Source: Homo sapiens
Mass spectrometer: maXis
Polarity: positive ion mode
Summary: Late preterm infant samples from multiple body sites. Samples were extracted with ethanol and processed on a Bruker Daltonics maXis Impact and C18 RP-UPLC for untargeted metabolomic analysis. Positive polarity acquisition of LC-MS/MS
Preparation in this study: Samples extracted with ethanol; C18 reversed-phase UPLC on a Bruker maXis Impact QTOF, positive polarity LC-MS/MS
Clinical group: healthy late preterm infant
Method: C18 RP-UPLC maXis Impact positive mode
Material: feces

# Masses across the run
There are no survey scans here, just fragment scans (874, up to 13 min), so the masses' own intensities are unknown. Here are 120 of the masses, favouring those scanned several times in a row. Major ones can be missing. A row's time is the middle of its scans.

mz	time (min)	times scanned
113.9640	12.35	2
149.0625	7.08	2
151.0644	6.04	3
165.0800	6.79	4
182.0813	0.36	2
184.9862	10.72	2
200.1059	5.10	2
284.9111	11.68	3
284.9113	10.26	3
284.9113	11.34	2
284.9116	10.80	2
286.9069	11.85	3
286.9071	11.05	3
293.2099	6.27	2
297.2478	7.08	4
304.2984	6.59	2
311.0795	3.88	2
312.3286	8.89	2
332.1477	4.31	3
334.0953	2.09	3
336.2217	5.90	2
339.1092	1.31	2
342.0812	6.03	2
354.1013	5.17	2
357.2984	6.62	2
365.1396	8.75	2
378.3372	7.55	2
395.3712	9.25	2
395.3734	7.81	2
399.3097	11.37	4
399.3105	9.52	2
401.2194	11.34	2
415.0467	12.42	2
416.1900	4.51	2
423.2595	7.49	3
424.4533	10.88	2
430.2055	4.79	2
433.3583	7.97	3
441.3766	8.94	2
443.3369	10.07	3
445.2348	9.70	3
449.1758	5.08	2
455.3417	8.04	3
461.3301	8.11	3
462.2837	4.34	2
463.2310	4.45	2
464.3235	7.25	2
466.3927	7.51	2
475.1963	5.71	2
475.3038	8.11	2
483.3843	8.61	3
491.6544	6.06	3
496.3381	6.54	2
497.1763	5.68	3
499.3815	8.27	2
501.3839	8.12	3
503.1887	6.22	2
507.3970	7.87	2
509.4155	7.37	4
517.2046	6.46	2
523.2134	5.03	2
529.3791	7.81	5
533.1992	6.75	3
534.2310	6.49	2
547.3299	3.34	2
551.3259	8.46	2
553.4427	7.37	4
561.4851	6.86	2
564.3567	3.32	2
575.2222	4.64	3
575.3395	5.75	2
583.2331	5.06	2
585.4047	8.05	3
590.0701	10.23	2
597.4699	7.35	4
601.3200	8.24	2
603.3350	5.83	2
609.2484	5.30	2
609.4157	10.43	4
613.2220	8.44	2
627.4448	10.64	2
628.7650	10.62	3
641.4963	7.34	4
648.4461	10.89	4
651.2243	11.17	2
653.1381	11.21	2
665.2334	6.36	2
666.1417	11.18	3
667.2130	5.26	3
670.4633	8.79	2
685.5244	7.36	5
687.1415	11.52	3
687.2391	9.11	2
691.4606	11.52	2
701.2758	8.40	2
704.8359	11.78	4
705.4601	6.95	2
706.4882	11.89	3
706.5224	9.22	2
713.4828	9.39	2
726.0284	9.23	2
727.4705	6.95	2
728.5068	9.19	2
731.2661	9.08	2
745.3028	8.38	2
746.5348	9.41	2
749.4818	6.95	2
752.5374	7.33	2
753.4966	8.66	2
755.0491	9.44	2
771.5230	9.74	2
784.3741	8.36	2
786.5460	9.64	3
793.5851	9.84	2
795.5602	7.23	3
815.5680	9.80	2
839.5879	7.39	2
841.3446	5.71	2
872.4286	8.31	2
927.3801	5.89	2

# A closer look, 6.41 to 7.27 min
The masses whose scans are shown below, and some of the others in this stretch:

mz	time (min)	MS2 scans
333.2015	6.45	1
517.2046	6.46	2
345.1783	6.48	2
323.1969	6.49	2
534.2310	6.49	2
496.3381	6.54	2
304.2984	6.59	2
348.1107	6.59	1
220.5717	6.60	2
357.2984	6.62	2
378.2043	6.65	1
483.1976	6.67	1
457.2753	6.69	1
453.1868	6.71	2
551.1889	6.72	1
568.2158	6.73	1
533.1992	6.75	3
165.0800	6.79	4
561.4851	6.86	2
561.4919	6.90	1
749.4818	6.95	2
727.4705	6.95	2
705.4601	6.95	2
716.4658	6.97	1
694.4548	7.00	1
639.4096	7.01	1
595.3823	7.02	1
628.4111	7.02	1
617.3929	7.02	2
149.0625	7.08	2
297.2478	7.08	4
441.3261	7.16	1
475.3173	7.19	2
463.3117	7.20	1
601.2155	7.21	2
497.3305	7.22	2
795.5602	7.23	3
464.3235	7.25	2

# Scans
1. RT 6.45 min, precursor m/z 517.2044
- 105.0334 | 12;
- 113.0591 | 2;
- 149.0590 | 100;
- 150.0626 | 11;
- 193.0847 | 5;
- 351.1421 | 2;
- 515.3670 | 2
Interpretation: Tentative composition C27H33O10+. Estimated probability 0.90. Likely class: Benzene and substituted derivatives.

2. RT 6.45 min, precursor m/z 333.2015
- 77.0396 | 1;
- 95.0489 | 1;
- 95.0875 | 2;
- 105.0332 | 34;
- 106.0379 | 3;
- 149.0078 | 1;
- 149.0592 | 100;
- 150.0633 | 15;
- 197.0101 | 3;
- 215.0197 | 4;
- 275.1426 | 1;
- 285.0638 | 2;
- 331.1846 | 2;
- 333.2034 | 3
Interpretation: Ion C18H30NaO4+, likely [M+Na]+ of C18H30O4; structure open. This ion alone may not settle the call. Estimated probability 0.71.

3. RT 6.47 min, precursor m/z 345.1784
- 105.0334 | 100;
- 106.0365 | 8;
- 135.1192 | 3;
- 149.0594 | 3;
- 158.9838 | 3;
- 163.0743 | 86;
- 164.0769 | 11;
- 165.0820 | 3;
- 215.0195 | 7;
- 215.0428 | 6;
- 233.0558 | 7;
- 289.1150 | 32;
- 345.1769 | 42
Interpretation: Ion C15H31NaO5P+, likely [M+Na]+ of C15H31O5P; structure open. Estimated probability 0.73. Likely class: Organic phosphonic acids and derivatives. This scan alone may not settle the call.
Possible structures for C15H31O5P [M+Na]+ (probability):
butyl 3-dibutoxyphosphorylpropanoate, CCCCOC(=O)CCP(=O)(OCCCC)OCCCC 0.33
butyl 2-dibutoxyphosphorylpropanoate, CCCCOC(=O)C(C)P(=O)(OCCCC)OCCCC 0.05
something else 0.62

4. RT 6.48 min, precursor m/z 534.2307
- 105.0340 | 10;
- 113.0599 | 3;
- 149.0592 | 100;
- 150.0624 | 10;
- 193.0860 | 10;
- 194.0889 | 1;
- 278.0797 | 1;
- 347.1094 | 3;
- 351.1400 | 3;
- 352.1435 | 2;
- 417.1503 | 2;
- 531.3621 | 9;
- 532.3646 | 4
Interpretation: Ion C27H36NO10+, likely [M+NH4]+ of C27H32O10; structure open. Estimated probability 0.87. Likely class: Benzene and substituted derivatives. This scan alone may not settle the call.
Possible structures for C27H32O10 [M+NH4]+ (probability):
O=C(CCCC(=O)OCCOCCOC(=O)c1ccccc1)OCCOCCOC(=O)c1ccccc1 (in silico) 0.13
CC(CC(=O)OCCOCCOC(=O)c1ccccc1)C(=O)OCCOCCOC(=O)c1ccccc1 (in silico) 0.03
something else 0.84

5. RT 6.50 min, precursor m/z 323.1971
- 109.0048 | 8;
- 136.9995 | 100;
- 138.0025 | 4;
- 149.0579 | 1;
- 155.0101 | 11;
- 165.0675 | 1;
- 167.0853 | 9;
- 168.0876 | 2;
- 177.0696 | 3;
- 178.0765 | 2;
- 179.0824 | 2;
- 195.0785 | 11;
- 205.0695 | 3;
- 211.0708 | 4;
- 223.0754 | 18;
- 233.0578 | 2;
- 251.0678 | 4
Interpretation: Elutes with scan 3, and together they fit one molecule, C15H31O5P, as [M+Na]+ there and [M+H]+ here. [M+H]+ of C15H31O5P; best candidate, uncertain: butyl 3-dibutoxyphosphorylpropanoate, CCCCOC(=O)CCP(=O)(OCCCC)OCCCC. Estimated probability 0.69. Likely class: Organic phosphonic acids and derivatives.
Possible structures for C15H31O5P [M+H]+ (probability):
butyl 3-dibutoxyphosphorylpropanoate, CCCCOC(=O)CCP(=O)(OCCCC)OCCCC 0.69
something else 0.31

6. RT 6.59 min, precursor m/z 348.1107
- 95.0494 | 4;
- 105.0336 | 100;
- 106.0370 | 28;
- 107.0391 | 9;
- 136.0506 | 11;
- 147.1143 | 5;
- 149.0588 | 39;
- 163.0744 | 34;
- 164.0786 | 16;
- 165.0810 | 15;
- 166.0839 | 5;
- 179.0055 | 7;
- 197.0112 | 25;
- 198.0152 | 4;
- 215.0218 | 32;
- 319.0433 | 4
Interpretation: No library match. Formula: undetermined.

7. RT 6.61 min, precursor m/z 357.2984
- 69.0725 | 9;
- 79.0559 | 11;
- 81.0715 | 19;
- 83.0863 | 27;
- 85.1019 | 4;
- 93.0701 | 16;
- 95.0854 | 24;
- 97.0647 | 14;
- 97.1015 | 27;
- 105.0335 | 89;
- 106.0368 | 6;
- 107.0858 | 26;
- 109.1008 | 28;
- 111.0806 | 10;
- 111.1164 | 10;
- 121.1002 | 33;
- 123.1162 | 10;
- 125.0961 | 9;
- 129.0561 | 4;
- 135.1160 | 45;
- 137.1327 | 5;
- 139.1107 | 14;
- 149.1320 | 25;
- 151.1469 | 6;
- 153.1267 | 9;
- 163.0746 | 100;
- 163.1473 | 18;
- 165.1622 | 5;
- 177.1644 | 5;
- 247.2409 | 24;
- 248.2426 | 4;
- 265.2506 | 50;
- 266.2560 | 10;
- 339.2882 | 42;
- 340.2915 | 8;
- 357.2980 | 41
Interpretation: Fragments: 265.2506 C18H33O+, 105.0335 C7H5O+. Composition C21H41O4+; not identified further. Estimated probability 1.00.

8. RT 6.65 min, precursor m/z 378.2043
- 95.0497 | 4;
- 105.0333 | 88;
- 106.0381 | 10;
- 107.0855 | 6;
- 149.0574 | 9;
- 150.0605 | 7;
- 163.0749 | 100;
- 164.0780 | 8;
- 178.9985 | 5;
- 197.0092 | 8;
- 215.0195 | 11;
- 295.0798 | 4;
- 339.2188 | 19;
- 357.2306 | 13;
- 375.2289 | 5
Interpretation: Assigned ions: 163.0749 C10H11O2+, 107.0855 C8H11+, 105.0333 C7H5O+. Tentative composition C24H28NO3+. Estimated probability 0.55.

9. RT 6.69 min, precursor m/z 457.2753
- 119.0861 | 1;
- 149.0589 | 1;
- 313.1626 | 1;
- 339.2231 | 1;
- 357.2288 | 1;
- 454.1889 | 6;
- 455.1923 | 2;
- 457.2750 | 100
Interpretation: Tentative composition C22H42NaO8+. This scan alone may not settle the call.

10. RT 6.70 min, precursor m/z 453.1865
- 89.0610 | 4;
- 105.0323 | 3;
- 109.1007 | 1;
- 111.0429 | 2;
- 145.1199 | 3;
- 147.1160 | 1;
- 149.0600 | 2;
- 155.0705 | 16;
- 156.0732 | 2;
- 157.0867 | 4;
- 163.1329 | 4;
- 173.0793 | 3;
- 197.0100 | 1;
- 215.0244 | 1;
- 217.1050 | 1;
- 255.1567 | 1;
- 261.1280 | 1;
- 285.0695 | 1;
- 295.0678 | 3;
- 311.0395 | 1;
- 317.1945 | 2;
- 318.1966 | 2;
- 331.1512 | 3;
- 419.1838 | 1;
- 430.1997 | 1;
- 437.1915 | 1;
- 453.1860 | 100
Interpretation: Tentative composition C24H30NaO7+. This scan alone may not settle the call. Estimated probability 0.70.
Possible structures for C24H30O7 [M+Na]+ (probability):
CC(COCCOCCOCC(C)OC(=O)c1ccccc1)OC(=O)c1ccccc1 0.16
something else 0.84

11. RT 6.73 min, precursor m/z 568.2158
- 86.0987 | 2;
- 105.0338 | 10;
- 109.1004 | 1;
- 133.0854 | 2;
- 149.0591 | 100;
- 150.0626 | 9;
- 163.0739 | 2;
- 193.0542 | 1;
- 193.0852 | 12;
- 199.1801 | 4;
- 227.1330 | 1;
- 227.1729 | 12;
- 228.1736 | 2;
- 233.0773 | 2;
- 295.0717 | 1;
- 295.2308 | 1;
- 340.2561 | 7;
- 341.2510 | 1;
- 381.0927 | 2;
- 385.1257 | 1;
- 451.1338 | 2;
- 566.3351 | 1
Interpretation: Ion C30H34NO10+, likely [M+NH4]+ of C30H30O10; structure open. Estimated probability 0.92. Likely class: Benzene and substituted derivatives. This scan alone may not settle the call.
Possible structures for C30H30O10 [M+NH4]+ (probability):
O=C(OCCOCCOC(=O)c1ccccc1C(=O)OCCOCCOC(=O)c1ccccc1)c1ccccc1 (in silico) 0.14
O=C(OCCOCCOC(=O)c1ccc(C(=O)OCCOCCOC(=O)c2ccccc2)cc1)c1ccccc1 (in silico) 0.05
something else 0.81

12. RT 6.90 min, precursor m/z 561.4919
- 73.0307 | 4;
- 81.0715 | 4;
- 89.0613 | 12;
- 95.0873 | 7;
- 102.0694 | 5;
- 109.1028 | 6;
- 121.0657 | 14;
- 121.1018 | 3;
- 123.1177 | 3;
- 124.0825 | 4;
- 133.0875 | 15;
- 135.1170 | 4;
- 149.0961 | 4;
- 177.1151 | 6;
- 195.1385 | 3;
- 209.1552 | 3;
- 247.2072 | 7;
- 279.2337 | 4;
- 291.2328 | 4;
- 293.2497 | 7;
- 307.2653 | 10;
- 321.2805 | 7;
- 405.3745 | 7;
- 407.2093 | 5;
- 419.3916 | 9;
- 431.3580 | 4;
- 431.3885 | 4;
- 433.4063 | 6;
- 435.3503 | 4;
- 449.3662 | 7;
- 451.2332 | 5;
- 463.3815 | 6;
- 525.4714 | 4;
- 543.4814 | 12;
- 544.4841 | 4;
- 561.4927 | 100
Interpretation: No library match. Formula: undetermined. Losses from the precursor: H2O to 543.4814, 2 H2O to 525.4714. By mass alone: 149.0961 C10H13O+, 135.1170 C10H15+.

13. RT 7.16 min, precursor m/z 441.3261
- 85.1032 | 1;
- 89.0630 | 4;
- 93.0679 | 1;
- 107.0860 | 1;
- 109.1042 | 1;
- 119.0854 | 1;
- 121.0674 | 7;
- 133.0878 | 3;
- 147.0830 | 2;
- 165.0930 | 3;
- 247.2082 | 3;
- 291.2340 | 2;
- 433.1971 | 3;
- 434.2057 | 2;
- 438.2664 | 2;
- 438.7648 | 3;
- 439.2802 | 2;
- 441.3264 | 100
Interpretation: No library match. Formula: undetermined. By mass alone: 119.0854 C9H11+, 107.0860 C8H11+.

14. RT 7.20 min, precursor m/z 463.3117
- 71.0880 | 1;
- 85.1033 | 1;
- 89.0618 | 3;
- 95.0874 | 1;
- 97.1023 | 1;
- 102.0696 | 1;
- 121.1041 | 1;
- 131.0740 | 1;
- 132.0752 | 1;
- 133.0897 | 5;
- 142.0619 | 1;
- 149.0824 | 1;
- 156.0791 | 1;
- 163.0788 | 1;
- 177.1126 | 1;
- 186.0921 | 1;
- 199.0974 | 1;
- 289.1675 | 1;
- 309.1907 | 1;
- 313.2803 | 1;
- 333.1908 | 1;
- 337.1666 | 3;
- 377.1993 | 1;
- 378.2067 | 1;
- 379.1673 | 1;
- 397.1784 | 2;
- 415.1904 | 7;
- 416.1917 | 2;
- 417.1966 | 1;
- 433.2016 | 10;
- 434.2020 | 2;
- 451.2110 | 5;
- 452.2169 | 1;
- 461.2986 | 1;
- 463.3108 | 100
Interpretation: Tentative composition C24H44N2NaO5+. This ion alone may not settle the call.

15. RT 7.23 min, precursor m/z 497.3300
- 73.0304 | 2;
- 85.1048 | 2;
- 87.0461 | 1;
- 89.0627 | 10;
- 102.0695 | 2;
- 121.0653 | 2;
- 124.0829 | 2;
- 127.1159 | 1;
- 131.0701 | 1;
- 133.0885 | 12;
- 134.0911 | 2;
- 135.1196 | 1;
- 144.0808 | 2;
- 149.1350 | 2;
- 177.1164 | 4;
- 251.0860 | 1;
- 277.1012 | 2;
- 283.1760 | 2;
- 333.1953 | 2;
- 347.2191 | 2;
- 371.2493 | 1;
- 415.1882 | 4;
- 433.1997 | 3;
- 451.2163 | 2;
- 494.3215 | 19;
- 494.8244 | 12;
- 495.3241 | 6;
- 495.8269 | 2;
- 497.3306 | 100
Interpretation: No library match. Formula: undetermined. By mass alone: 144.0808 C10H10N+, 131.0701 C6H11O3+, 121.0653 C8H9O+.

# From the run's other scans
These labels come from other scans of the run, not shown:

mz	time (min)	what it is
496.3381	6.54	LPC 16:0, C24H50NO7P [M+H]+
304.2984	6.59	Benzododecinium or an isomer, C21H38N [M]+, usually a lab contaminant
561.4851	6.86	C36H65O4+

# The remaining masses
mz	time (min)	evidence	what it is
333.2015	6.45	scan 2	probably C18H30O4 [M+Na]+
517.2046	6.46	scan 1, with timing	probably [M+H]+ of the molecule that gives 534.2310 (C27H32O10)
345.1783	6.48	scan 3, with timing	probably [M+Na]+ of the molecule that gives 323.1969 (tentatively butyl 3-dibutoxyphosphorylpropanoate), usually a lab contaminant
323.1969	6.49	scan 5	tentatively butyl 3-dibutoxyphosphorylpropanoate, C15H31O5P [M+H]+, usually a lab contaminant
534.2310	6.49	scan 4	probably C27H32O10 [M+NH4]+
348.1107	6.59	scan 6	no label
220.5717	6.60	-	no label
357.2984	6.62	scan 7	C21H41O4+
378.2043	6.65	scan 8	tentatively C24H28NO3+
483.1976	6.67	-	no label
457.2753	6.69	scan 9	tentatively C22H42NaO8+
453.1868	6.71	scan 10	tentatively C24H30NaO7+
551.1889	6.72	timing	probably [M+H]+ of the molecule that gives 568.2158 (C30H30O10)
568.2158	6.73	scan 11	probably C30H30O10 [M+NH4]+
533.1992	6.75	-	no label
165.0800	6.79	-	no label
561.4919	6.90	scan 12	no label
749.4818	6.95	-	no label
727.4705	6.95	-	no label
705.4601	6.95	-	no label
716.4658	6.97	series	probably an ethoxylated polymer, one of a series with steps of C2H4O
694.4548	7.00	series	probably an ethoxylated polymer, one of a series with steps of C2H4O
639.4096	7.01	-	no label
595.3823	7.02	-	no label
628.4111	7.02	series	probably an ethoxylated polymer, one of a series with steps of C2H4O
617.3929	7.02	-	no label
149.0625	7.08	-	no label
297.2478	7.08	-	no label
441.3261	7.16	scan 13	no label
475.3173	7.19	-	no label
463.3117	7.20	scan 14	tentatively C24H44N2NaO5+
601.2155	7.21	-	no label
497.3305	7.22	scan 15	no label
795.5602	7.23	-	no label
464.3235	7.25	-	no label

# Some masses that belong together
- At 6.49 min, 2 masses probably come from one molecule, tentatively butyl 3-dibutoxyphosphorylpropanoate (C15H31O5P), usually a lab contaminant: 323.1969 [M+H]+ and 345.1783 [M+Na]+.
- At 6.49 min, 2 masses probably come from one molecule, C27H32O10: 534.2310 [M+NH4]+ and 517.2046 [M+H]+.
- At 6.73 min, 2 masses probably come from one molecule, C30H30O10: 568.2158 [M+NH4]+ and 551.1889 [M+H]+.